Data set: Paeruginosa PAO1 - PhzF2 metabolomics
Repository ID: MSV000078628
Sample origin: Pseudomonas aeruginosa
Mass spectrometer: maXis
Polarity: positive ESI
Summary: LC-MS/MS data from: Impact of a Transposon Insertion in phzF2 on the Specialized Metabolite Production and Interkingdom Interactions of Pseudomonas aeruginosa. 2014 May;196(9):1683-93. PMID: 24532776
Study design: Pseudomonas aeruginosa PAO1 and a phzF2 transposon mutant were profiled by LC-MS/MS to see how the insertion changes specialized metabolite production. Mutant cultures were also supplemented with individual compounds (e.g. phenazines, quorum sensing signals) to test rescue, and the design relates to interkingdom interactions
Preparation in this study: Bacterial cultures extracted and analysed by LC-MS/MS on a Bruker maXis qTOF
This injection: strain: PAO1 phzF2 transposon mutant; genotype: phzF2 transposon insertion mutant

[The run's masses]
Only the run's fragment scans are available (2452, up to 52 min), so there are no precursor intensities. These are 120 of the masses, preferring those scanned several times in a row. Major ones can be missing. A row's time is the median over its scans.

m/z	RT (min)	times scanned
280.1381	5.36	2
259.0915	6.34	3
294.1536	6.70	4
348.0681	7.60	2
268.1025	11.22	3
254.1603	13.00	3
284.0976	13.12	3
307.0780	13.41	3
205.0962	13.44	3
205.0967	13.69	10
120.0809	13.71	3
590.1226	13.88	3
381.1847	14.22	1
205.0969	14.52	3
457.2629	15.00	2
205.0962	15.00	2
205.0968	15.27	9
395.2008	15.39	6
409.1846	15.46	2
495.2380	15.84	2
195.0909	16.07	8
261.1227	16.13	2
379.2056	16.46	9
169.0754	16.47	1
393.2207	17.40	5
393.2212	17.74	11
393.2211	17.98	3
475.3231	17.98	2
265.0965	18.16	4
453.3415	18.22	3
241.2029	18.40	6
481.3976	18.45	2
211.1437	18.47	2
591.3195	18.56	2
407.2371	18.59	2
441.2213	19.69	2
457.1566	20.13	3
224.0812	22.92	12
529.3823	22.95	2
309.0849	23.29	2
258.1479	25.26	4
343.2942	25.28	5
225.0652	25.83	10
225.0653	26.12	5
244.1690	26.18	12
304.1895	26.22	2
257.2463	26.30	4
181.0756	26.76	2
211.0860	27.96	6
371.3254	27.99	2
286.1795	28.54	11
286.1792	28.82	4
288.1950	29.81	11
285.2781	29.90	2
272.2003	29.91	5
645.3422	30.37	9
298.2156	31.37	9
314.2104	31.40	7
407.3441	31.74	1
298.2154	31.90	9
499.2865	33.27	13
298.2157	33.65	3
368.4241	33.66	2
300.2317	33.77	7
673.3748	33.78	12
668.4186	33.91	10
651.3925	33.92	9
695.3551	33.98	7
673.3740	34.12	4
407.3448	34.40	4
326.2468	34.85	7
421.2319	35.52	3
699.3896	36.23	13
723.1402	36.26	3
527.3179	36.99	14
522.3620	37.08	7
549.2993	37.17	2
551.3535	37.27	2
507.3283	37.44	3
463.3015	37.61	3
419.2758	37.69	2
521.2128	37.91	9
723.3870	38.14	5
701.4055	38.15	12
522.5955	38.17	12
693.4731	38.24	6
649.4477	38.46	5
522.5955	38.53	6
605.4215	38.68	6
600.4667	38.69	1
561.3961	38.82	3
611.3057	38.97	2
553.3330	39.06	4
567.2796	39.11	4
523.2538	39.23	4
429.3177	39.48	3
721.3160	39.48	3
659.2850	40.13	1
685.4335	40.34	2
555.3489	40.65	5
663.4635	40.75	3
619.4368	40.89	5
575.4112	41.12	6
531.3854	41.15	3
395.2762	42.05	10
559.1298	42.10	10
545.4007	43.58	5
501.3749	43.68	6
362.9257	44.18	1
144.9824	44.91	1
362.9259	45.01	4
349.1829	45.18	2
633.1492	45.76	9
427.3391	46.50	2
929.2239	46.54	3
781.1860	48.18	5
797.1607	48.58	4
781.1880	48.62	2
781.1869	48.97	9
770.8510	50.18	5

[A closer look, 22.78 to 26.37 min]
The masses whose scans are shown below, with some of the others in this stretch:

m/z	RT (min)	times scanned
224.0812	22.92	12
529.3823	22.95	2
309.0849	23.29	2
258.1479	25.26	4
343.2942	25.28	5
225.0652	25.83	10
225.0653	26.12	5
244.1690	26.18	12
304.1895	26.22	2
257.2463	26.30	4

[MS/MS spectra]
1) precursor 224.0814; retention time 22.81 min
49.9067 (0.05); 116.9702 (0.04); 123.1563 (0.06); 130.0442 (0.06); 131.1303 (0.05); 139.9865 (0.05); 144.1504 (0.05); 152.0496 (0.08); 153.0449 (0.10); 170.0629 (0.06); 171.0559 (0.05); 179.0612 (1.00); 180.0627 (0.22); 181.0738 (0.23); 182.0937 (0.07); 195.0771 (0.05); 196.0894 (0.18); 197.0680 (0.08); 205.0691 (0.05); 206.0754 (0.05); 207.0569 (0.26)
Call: Mass differences fit HNCO to 181.0738. Ranked ion formulas (unconfirmed): C13H10N3O+, score 0.19. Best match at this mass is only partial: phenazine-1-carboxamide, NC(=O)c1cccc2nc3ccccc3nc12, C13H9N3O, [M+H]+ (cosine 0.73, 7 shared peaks).

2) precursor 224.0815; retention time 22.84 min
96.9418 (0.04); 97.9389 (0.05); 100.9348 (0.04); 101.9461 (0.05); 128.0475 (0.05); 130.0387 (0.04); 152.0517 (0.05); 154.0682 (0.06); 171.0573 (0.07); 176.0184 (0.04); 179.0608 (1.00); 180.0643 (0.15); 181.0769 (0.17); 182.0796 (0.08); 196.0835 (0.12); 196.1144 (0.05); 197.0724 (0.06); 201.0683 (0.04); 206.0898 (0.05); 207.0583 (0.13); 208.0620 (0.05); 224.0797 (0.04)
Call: Ranked ion formulas (unconfirmed): C13H10N3O+, score 0.46. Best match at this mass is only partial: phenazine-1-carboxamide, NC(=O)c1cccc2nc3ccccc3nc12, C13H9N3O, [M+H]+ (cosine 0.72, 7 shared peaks).

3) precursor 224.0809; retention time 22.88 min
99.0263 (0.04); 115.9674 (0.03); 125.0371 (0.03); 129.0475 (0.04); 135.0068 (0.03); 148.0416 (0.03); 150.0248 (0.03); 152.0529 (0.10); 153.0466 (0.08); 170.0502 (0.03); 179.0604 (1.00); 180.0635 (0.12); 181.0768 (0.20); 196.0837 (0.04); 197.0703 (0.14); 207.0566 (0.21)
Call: Mass differences fit HCN to 197.0703. No formula scored well. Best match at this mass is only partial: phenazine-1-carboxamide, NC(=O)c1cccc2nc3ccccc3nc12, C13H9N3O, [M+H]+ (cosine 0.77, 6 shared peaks).

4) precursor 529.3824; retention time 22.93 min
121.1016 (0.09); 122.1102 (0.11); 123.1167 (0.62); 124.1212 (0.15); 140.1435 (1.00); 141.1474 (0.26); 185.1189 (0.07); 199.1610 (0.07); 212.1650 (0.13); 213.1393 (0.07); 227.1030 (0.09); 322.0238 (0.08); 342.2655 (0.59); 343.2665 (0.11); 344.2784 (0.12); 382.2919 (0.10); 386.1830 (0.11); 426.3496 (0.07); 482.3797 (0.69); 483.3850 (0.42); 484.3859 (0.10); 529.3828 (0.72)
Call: Best ion formula, uncertain: C28H53N2O7+.
Annotated peaks:
529.3828: C28H53N2O7+ precursor
382.2919: C22H40NO4+
344.2784: C19H38NO4+
342.2655: C19H36NO4+
227.1030: C10H15N2O4+
213.1393: C14H17N2+
212.1650: C12H22NO2+
185.1189: C10H17O3+
140.1435: C9H18N+
123.1167: C9H15+
121.1016: C9H13+

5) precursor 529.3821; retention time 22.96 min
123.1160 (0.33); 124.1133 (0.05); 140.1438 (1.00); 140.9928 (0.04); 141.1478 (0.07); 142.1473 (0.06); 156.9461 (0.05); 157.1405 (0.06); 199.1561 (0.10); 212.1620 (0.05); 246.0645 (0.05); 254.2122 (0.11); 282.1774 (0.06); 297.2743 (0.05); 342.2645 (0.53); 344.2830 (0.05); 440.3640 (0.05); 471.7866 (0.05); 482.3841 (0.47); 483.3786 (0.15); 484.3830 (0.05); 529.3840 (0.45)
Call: Small ions: 140.1438 C9H18N+, 124.1133 C8H14N+. No formula scored well. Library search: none.

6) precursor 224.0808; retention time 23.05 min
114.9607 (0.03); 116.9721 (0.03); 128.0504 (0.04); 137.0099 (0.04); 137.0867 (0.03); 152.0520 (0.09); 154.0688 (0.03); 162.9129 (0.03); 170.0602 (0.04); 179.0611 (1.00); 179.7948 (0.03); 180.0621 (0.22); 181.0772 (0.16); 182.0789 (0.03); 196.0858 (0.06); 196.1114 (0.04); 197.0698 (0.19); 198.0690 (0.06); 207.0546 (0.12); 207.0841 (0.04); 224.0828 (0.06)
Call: Mass differences fit NH3 to 207.0546, HCN to 197.0698. No formula scored well. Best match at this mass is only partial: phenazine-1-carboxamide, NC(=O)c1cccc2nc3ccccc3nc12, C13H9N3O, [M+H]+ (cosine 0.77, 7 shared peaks).

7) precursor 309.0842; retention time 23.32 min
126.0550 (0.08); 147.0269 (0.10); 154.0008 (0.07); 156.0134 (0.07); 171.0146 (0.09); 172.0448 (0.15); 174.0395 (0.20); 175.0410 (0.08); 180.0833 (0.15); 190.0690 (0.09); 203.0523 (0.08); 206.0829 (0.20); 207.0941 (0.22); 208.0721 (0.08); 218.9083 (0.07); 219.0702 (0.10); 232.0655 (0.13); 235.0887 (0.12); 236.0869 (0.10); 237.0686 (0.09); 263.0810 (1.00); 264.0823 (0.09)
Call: Ranked ion formulas (unconfirmed): C15H12F3N2O2+, score 0.19. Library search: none.

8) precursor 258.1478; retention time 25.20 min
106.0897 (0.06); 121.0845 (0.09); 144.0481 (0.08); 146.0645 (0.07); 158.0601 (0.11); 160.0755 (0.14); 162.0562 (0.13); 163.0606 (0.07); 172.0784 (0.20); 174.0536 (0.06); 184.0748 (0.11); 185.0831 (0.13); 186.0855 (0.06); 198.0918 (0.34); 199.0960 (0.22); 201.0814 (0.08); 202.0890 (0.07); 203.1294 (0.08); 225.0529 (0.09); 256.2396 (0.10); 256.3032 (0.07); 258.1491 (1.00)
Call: Small ions: 121.0845 C5H13O3+. No formula scored well. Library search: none.

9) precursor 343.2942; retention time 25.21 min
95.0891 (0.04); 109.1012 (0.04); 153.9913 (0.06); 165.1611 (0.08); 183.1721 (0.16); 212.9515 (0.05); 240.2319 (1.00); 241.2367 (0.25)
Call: Best ion formula, uncertain: C19H39N2O3+. A better scan would help confirm this.
Annotated peaks:
240.2319: C15H30NO+
109.1012: C8H13+

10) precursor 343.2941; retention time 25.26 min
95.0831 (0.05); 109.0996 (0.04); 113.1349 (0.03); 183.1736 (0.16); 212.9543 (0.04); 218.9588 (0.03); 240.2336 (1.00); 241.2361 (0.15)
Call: Best ion formula, uncertain: C19H39N2O3+. A better scan would help confirm this.
Annotated peaks:
240.2336: C15H30NO+
183.1736: C12H23O+

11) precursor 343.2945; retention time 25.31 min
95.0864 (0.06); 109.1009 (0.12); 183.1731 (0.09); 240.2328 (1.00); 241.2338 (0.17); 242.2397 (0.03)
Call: Composition C19H39N2O3+; not identified further. Class: Carboxylic acids and derivatives.
Annotated peaks:
240.2328: C15H30NO+
183.1731: C12H23O+
109.1009: C8H13+
95.0864: C7H11+

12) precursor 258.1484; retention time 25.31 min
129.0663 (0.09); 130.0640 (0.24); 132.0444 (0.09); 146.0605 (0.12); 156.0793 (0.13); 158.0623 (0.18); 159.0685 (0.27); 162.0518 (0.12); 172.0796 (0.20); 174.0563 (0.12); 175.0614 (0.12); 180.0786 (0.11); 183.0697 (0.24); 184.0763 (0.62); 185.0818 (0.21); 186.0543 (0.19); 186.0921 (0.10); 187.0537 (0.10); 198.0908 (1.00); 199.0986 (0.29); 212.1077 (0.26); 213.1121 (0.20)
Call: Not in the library, but it fragments like a known compound (CCCCCC=CCc1c(C)c(O)c2ccccc2[n+]1[O-]) offset by -28.0313 = -C2H4. So [M+H]+ of C16H19NO2. The formula is firmer than the structure.
Annotated peaks:
212.1077: C14H14NO+ (C2H6O lost)
198.0908: C13H12NO+ (C3H8O lost)
186.0921: C12H12NO+ (C4H8O lost)
186.0543: C11H8NO2+ (C5H12 lost)
184.0763: C12H10NO+ (C4H10O lost)
174.0563: C10H8NO2+ (C6H12 lost)
156.0793: C11H10N+
146.0605: C9H8NO+
132.0444: C8H6NO+
130.0640: C9H8N+

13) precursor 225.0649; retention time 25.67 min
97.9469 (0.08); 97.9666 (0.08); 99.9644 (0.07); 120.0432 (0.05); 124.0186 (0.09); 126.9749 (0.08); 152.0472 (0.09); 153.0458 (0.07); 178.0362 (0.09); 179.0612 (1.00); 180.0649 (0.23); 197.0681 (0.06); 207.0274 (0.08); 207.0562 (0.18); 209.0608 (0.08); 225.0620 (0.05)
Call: No formula scored well. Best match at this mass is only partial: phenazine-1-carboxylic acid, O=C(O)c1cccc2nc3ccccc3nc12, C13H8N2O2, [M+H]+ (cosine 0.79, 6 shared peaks).

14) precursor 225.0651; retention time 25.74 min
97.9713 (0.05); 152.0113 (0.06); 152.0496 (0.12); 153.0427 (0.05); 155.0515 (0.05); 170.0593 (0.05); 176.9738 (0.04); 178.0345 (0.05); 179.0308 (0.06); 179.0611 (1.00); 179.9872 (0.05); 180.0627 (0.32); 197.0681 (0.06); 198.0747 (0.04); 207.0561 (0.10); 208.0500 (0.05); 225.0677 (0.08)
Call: Likely phenazine-1-carboxylic acid, O=C(O)c1cccc2nc3ccccc3nc12 (C13H8N2O2, [M+H]+). A better scan would help confirm this.
Annotated peaks:
225.0677: C13H9N2O2+ precursor
207.0561: C13H7N2O+ (H2O lost)
179.0611: C12H7N2+ (CH2O2 lost)
170.0593: C11H8NO+ (C2HNO lost)
152.0496: C11H6N+ (C2H3NO2 lost)
Possible structures for C13H8N2O2 [M+H]+ (probability):
phenazine-1-carboxylic acid, O=C(O)c1cccc2nc3ccccc3nc12 (0.79)
other (0.21)

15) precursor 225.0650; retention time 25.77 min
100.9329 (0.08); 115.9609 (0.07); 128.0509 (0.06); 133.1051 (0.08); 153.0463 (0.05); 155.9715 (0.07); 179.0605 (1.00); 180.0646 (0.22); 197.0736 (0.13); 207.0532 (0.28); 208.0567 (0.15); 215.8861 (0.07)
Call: Likely phenazine-1-carboxylic acid, O=C(O)c1cccc2nc3ccccc3nc12 (C13H8N2O2, [M+H]+). Class: Diazanaphthalenes. A better scan would help confirm this.
Annotated peaks:
179.0605: C12H7N2+ (CH2O2 lost)
128.0509: C9H6N+ (C4H3NO2 lost)
Possible structures for C13H8N2O2 [M+H]+ (probability):
phenazine-1-carboxylic acid, O=C(O)c1cccc2nc3ccccc3nc12 (0.86)
other (0.14)

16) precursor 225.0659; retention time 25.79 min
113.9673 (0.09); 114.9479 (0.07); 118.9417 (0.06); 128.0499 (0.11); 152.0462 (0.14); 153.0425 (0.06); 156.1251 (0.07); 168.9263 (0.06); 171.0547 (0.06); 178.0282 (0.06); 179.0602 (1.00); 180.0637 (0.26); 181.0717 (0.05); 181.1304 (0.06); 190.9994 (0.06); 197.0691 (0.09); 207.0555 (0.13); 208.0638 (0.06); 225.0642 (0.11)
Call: Likely phenazine-1-carboxylic acid, O=C(O)c1cccc2nc3ccccc3nc12 (C13H8N2O2, [M+H]+). Class: Diazanaphthalenes. A better scan would help confirm this.
Annotated peaks:
225.0642: C13H9N2O2+ precursor
207.0555: C13H7N2O+ (H2O lost)
197.0691: C12H9N2O+ (CO lost)
179.0602: C12H7N2+ (CH2O2 lost)
171.0547: C10H7N2O+ (C3H2O lost)
128.0499: C9H6N+ (C4H3NO2 lost)
Possible structures for C13H8N2O2 [M+H]+ (probability):
phenazine-1-carboxylic acid, O=C(O)c1cccc2nc3ccccc3nc12 (0.84)
other (0.16)

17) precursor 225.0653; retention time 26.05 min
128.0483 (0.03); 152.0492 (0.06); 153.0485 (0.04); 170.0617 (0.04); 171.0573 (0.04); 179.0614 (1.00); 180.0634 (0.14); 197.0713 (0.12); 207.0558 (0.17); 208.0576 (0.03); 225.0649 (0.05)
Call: C13H8N2O2, seen as [M+H]+. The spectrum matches phenazine-1-carboxylic acid, O=C(O)c1cccc2nc3ccccc3nc12 (MSI level 2).
Annotated peaks:
225.0649: C13H9N2O2+ precursor
207.0558: C13H7N2O+ (H2O lost)
197.0713: C12H9N2O+ (CO lost)
179.0614: C12H7N2+ (CH2O2 lost)
170.0617: C11H8NO+ (C2HNO lost)
152.0492: C11H6N+ (C2H3NO2 lost)
128.0483: C9H6N+ (C4H3NO2 lost)

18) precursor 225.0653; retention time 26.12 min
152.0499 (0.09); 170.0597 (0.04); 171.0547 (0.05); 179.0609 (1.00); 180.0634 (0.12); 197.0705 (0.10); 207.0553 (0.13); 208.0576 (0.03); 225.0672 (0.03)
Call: [M+H]+ of phenazine-1-carboxylic acid (C13H8N2O2); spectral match. O=C(O)c1cccc2nc3ccccc3nc12.
Annotated peaks:
225.0672: C13H9N2O2+ precursor
207.0553: C13H7N2O+ (H2O lost)
197.0705: C12H9N2O+ (CO lost)
179.0609: C12H7N2+ (CH2O2 lost)
171.0547: C10H7N2O+ (C3H2O lost)
170.0597: C11H8NO+ (C2HNO lost)
152.0499: C11H6N+ (C2H3NO2 lost)

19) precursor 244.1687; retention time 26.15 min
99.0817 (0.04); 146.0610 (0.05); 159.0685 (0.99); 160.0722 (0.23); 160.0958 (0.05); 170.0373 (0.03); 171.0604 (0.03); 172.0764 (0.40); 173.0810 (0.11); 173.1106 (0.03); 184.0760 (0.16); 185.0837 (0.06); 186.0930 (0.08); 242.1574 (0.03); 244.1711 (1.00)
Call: HHQ, CCCCCCCc1cc(=O)c2ccccc2[nH]1; C16H21NO, [M+H]+. No standard was run. Class: Quinolines and derivatives.
Annotated peaks:
244.1711: C16H22NO+ precursor
186.0930: C12H12NO+ (C4H10 lost)
172.0764: C11H10NO+ (C5H12 lost)
146.0610: C9H8NO+ (C7H14 lost)
Possible structures for C16H21NO [M+H]+ (probability):
HHQ, CCCCCCCc1cc(=O)c2ccccc2[nH]1 (0.97)
other (0.03)

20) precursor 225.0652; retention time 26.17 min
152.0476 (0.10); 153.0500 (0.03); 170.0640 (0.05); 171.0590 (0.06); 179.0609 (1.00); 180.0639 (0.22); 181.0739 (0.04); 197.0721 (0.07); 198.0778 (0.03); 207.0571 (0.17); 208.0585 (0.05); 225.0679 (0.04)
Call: [M+H]+, C13H8N2O2, O=C(O)c1cccc2nc3ccccc3nc12, phenazine-1-carboxylic acid [level 2].
Annotated peaks:
225.0679: C13H9N2O2+ precursor
207.0571: C13H7N2O+ (H2O lost)
197.0721: C12H9N2O+ (CO lost)
179.0609: C12H7N2+ (CH2O2 lost)

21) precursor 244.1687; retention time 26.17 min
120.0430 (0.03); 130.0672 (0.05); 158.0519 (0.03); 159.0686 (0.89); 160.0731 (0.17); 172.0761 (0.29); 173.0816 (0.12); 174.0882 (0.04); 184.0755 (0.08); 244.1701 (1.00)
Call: Likely HHQ, CCCCCCCc1cc(=O)c2ccccc2[nH]1 (C16H21NO, [M+H]+). Class: Quinolines and derivatives. A better scan would help confirm this.
Annotated peaks:
244.1701: C16H22NO+ precursor
172.0761: C11H10NO+ (C5H12 lost)
Possible structures for C16H21NO [M+H]+ (probability):
HHQ, CCCCCCCc1cc(=O)c2ccccc2[nH]1 (0.81)
other (0.19)

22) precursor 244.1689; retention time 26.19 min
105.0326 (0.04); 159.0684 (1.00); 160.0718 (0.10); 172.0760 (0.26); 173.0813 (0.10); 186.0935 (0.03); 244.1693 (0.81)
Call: HHQ, CCCCCCCc1cc(=O)c2ccccc2[nH]1; C16H21NO, [M+H]+. No standard was run. Class: Quinolines and derivatives.
Annotated peaks:
244.1693: C16H22NO+ precursor
172.0760: C11H10NO+ (C5H12 lost)
Possible structures for C16H21NO [M+H]+ (probability):
HHQ, CCCCCCCc1cc(=O)c2ccccc2[nH]1 (0.98)
other (0.02)

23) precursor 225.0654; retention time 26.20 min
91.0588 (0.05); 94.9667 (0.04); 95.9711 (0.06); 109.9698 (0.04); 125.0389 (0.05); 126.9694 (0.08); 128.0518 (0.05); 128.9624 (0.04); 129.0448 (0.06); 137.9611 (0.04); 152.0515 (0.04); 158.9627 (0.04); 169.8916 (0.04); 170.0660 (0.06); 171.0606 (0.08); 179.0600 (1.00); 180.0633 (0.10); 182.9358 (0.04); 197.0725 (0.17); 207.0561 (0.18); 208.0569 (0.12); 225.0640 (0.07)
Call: phenazine-1-carboxylic acid, O=C(O)c1cccc2nc3ccccc3nc12; C13H8N2O2, [M+H]+. No standard was run. Class: Diazanaphthalenes.
Annotated peaks:
225.0640: C13H9N2O2+ precursor
207.0561: C13H7N2O+ (H2O lost)
197.0725: C12H9N2O+ (CO lost)
179.0600: C12H7N2+ (CH2O2 lost)
129.0448: C8H5N2+ (C5H4O2 lost)
Possible structures for C13H8N2O2 [M+H]+ (probability):
phenazine-1-carboxylic acid, O=C(O)c1cccc2nc3ccccc3nc12 (0.90)
other (0.10)

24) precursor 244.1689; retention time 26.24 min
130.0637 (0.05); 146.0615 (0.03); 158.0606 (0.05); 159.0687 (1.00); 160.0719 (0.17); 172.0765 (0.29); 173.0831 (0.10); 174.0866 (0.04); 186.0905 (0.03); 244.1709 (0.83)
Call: HHQ, CCCCCCCc1cc(=O)c2ccccc2[nH]1; C16H21NO, [M+H]+. No standard was run. Class: Quinolines and derivatives.
Annotated peaks:
244.1709: C16H22NO+ precursor
172.0765: C11H10NO+ (C5H12 lost)
158.0606: C10H8NO+ (C6H14 lost)
130.0637: C9H8N+
Possible structures for C16H21NO [M+H]+ (probability):
HHQ, CCCCCCCc1cc(=O)c2ccccc2[nH]1 (0.99)
other (0.01)

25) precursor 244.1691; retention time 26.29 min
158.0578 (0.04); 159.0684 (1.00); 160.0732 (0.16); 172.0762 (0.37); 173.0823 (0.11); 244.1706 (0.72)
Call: HHQ, CCCCCCCc1cc(=O)c2ccccc2[nH]1; C16H21NO, [M+H]+. No standard was run.
Annotated peaks:
244.1706: C16H22NO+ precursor
172.0762: C11H10NO+ (C5H12 lost)
Possible structures for C16H21NO [M+H]+ (probability):
HHQ, CCCCCCCc1cc(=O)c2ccccc2[nH]1 (0.98)
other (0.02)

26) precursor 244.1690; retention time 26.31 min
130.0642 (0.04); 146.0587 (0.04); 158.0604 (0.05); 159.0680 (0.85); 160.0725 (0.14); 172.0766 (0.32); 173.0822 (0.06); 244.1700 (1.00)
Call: HHQ, CCCCCCCc1cc(=O)c2ccccc2[nH]1; C16H21NO, [M+H]+. No standard was run. Class: Quinolines and derivatives.
Annotated peaks:
244.1700: C16H22NO+ precursor
172.0766: C11H10NO+ (C5H12 lost)
158.0604: C10H8NO+ (C6H14 lost)
146.0587: C9H8NO+ (C7H14 lost)
130.0642: C9H8N+
Possible structures for C16H21NO [M+H]+ (probability):
HHQ, CCCCCCCc1cc(=O)c2ccccc2[nH]1 (0.98)
other (0.02)

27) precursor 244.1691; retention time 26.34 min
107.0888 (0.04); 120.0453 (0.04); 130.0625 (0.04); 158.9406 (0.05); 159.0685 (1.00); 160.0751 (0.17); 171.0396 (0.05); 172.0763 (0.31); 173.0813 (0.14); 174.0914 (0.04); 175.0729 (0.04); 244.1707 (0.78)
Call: HHQ, CCCCCCCc1cc(=O)c2ccccc2[nH]1; C16H21NO, [M+H]+. No standard was run. Class: Quinolines and derivatives.
Annotated peaks:
244.1707: C16H22NO+ precursor
174.0914: C11H12NO+ (C5H10 lost)
172.0763: C11H10NO+ (C5H12 lost)
160.0751: C10H10NO+ (C6H12 lost)
Possible structures for C16H21NO [M+H]+ (probability):
HHQ, CCCCCCCc1cc(=O)c2ccccc2[nH]1 (0.98)
other (0.02)

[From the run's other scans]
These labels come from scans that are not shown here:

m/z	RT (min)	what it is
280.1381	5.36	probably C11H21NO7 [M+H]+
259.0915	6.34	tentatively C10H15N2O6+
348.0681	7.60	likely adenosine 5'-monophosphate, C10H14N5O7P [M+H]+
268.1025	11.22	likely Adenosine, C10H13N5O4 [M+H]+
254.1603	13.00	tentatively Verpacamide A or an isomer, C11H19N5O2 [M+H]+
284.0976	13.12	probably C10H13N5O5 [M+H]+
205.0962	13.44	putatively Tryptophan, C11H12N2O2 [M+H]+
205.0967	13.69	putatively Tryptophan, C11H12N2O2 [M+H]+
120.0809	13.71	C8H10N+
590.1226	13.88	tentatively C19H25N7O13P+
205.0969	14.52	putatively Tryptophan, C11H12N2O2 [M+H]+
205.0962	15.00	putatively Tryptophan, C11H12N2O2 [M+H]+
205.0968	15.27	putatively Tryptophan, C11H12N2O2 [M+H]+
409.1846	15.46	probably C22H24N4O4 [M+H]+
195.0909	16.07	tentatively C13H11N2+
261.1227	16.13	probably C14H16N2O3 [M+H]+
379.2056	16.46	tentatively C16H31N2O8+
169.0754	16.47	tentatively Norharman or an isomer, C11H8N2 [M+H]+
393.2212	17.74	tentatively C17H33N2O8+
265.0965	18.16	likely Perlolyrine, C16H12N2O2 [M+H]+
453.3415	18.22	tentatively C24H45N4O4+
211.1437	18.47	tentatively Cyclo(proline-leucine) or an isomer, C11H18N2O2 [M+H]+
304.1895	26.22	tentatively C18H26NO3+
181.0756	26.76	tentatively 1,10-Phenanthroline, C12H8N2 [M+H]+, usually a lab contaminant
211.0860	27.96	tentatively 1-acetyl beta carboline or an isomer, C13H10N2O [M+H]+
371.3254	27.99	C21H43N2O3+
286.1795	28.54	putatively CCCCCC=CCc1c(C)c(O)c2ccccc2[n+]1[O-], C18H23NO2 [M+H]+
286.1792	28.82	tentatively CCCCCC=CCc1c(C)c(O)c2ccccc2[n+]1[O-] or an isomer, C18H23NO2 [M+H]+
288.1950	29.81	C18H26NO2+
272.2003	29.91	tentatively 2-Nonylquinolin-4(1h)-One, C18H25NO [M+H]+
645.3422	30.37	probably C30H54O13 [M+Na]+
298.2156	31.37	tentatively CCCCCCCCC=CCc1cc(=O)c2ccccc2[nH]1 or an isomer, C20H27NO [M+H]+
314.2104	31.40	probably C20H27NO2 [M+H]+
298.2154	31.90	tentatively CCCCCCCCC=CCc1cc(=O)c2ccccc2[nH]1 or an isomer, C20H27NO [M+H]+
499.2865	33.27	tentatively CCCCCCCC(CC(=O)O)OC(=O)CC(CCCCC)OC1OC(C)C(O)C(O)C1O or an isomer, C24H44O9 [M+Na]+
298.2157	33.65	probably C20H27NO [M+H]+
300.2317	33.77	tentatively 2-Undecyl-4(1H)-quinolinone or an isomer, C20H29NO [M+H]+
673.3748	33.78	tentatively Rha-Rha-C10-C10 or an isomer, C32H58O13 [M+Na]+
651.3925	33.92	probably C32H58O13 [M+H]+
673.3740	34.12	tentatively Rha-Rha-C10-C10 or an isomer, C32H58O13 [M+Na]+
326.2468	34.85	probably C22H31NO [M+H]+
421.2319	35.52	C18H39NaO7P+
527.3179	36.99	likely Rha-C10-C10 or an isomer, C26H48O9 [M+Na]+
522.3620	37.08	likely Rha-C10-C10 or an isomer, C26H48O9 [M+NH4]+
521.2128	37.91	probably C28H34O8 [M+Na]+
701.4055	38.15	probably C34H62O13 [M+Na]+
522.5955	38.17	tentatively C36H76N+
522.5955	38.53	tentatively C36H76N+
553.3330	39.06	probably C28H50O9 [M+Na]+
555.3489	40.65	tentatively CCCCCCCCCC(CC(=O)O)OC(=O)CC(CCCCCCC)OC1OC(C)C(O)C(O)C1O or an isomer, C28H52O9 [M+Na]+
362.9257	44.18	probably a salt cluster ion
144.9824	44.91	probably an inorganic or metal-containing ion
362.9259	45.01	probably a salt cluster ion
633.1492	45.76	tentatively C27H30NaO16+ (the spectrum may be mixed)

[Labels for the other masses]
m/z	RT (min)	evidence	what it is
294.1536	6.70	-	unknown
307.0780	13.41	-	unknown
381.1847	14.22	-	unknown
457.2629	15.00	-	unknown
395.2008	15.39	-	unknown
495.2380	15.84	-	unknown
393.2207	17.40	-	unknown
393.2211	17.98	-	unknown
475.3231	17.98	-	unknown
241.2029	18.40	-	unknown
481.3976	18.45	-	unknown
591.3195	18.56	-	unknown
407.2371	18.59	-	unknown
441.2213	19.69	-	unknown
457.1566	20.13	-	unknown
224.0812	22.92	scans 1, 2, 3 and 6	unknown
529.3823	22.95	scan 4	tentatively C28H53N2O7+
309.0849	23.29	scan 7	unknown
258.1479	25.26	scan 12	probably C16H19NO2 [M+H]+
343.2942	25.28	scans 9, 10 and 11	tentatively C19H39N2O3+
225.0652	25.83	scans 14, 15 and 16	likely phenazine-1-carboxylic acid, C13H8N2O2 [M+H]+
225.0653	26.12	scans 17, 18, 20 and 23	putatively phenazine-1-carboxylic acid, C13H8N2O2 [M+H]+
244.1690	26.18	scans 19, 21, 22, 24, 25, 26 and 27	HHQ, C16H21NO [M+H]+
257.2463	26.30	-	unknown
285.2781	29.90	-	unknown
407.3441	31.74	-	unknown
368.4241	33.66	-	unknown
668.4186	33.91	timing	probably [M+NH4]+ of the molecule that gives 651.3925 (C32H58O13)
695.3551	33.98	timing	probably [M+2Na-H]+ of the molecule that gives 651.3925 (C32H58O13)
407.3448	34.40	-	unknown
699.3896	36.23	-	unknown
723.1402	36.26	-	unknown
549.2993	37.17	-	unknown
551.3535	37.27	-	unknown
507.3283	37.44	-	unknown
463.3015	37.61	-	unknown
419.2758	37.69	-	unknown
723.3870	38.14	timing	probably [M+2Na-H]+ of the molecule that gives 701.4055 (C34H62O13)
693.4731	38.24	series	likely a PEG-type polymer or detergent, in a series 44.026 Da apart in neutral mass
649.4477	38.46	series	likely a PEG-type polymer or detergent, in a series 44.026 Da apart in neutral mass
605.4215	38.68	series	likely a PEG-type polymer or detergent, in a series 44.026 Da apart in neutral mass
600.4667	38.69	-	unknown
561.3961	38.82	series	likely a PEG-type polymer or detergent, in a series 44.026 Da apart in neutral mass
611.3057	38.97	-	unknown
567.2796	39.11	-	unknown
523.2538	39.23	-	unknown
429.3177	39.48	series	likely a PEG-type polymer or detergent, in a series 44.026 Da apart in neutral mass
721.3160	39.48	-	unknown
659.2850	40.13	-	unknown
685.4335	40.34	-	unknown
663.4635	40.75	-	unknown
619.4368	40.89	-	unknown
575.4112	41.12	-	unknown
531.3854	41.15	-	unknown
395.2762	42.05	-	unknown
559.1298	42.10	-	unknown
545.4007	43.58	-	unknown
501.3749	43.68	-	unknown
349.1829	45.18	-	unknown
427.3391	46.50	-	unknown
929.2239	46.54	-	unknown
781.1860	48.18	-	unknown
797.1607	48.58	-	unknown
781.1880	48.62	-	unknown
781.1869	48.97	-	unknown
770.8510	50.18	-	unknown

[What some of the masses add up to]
- At 33.92 min, 3 masses probably come from one molecule, C32H58O13: 651.3925 [M+H]+, 668.4186 [M+NH4]+ and 695.3551 [M+2Na-H]+.
- At 38.15 min, 2 masses probably come from one molecule, C34H62O13: 701.4055 [M+Na]+ and 723.3870 [M+2Na-H]+.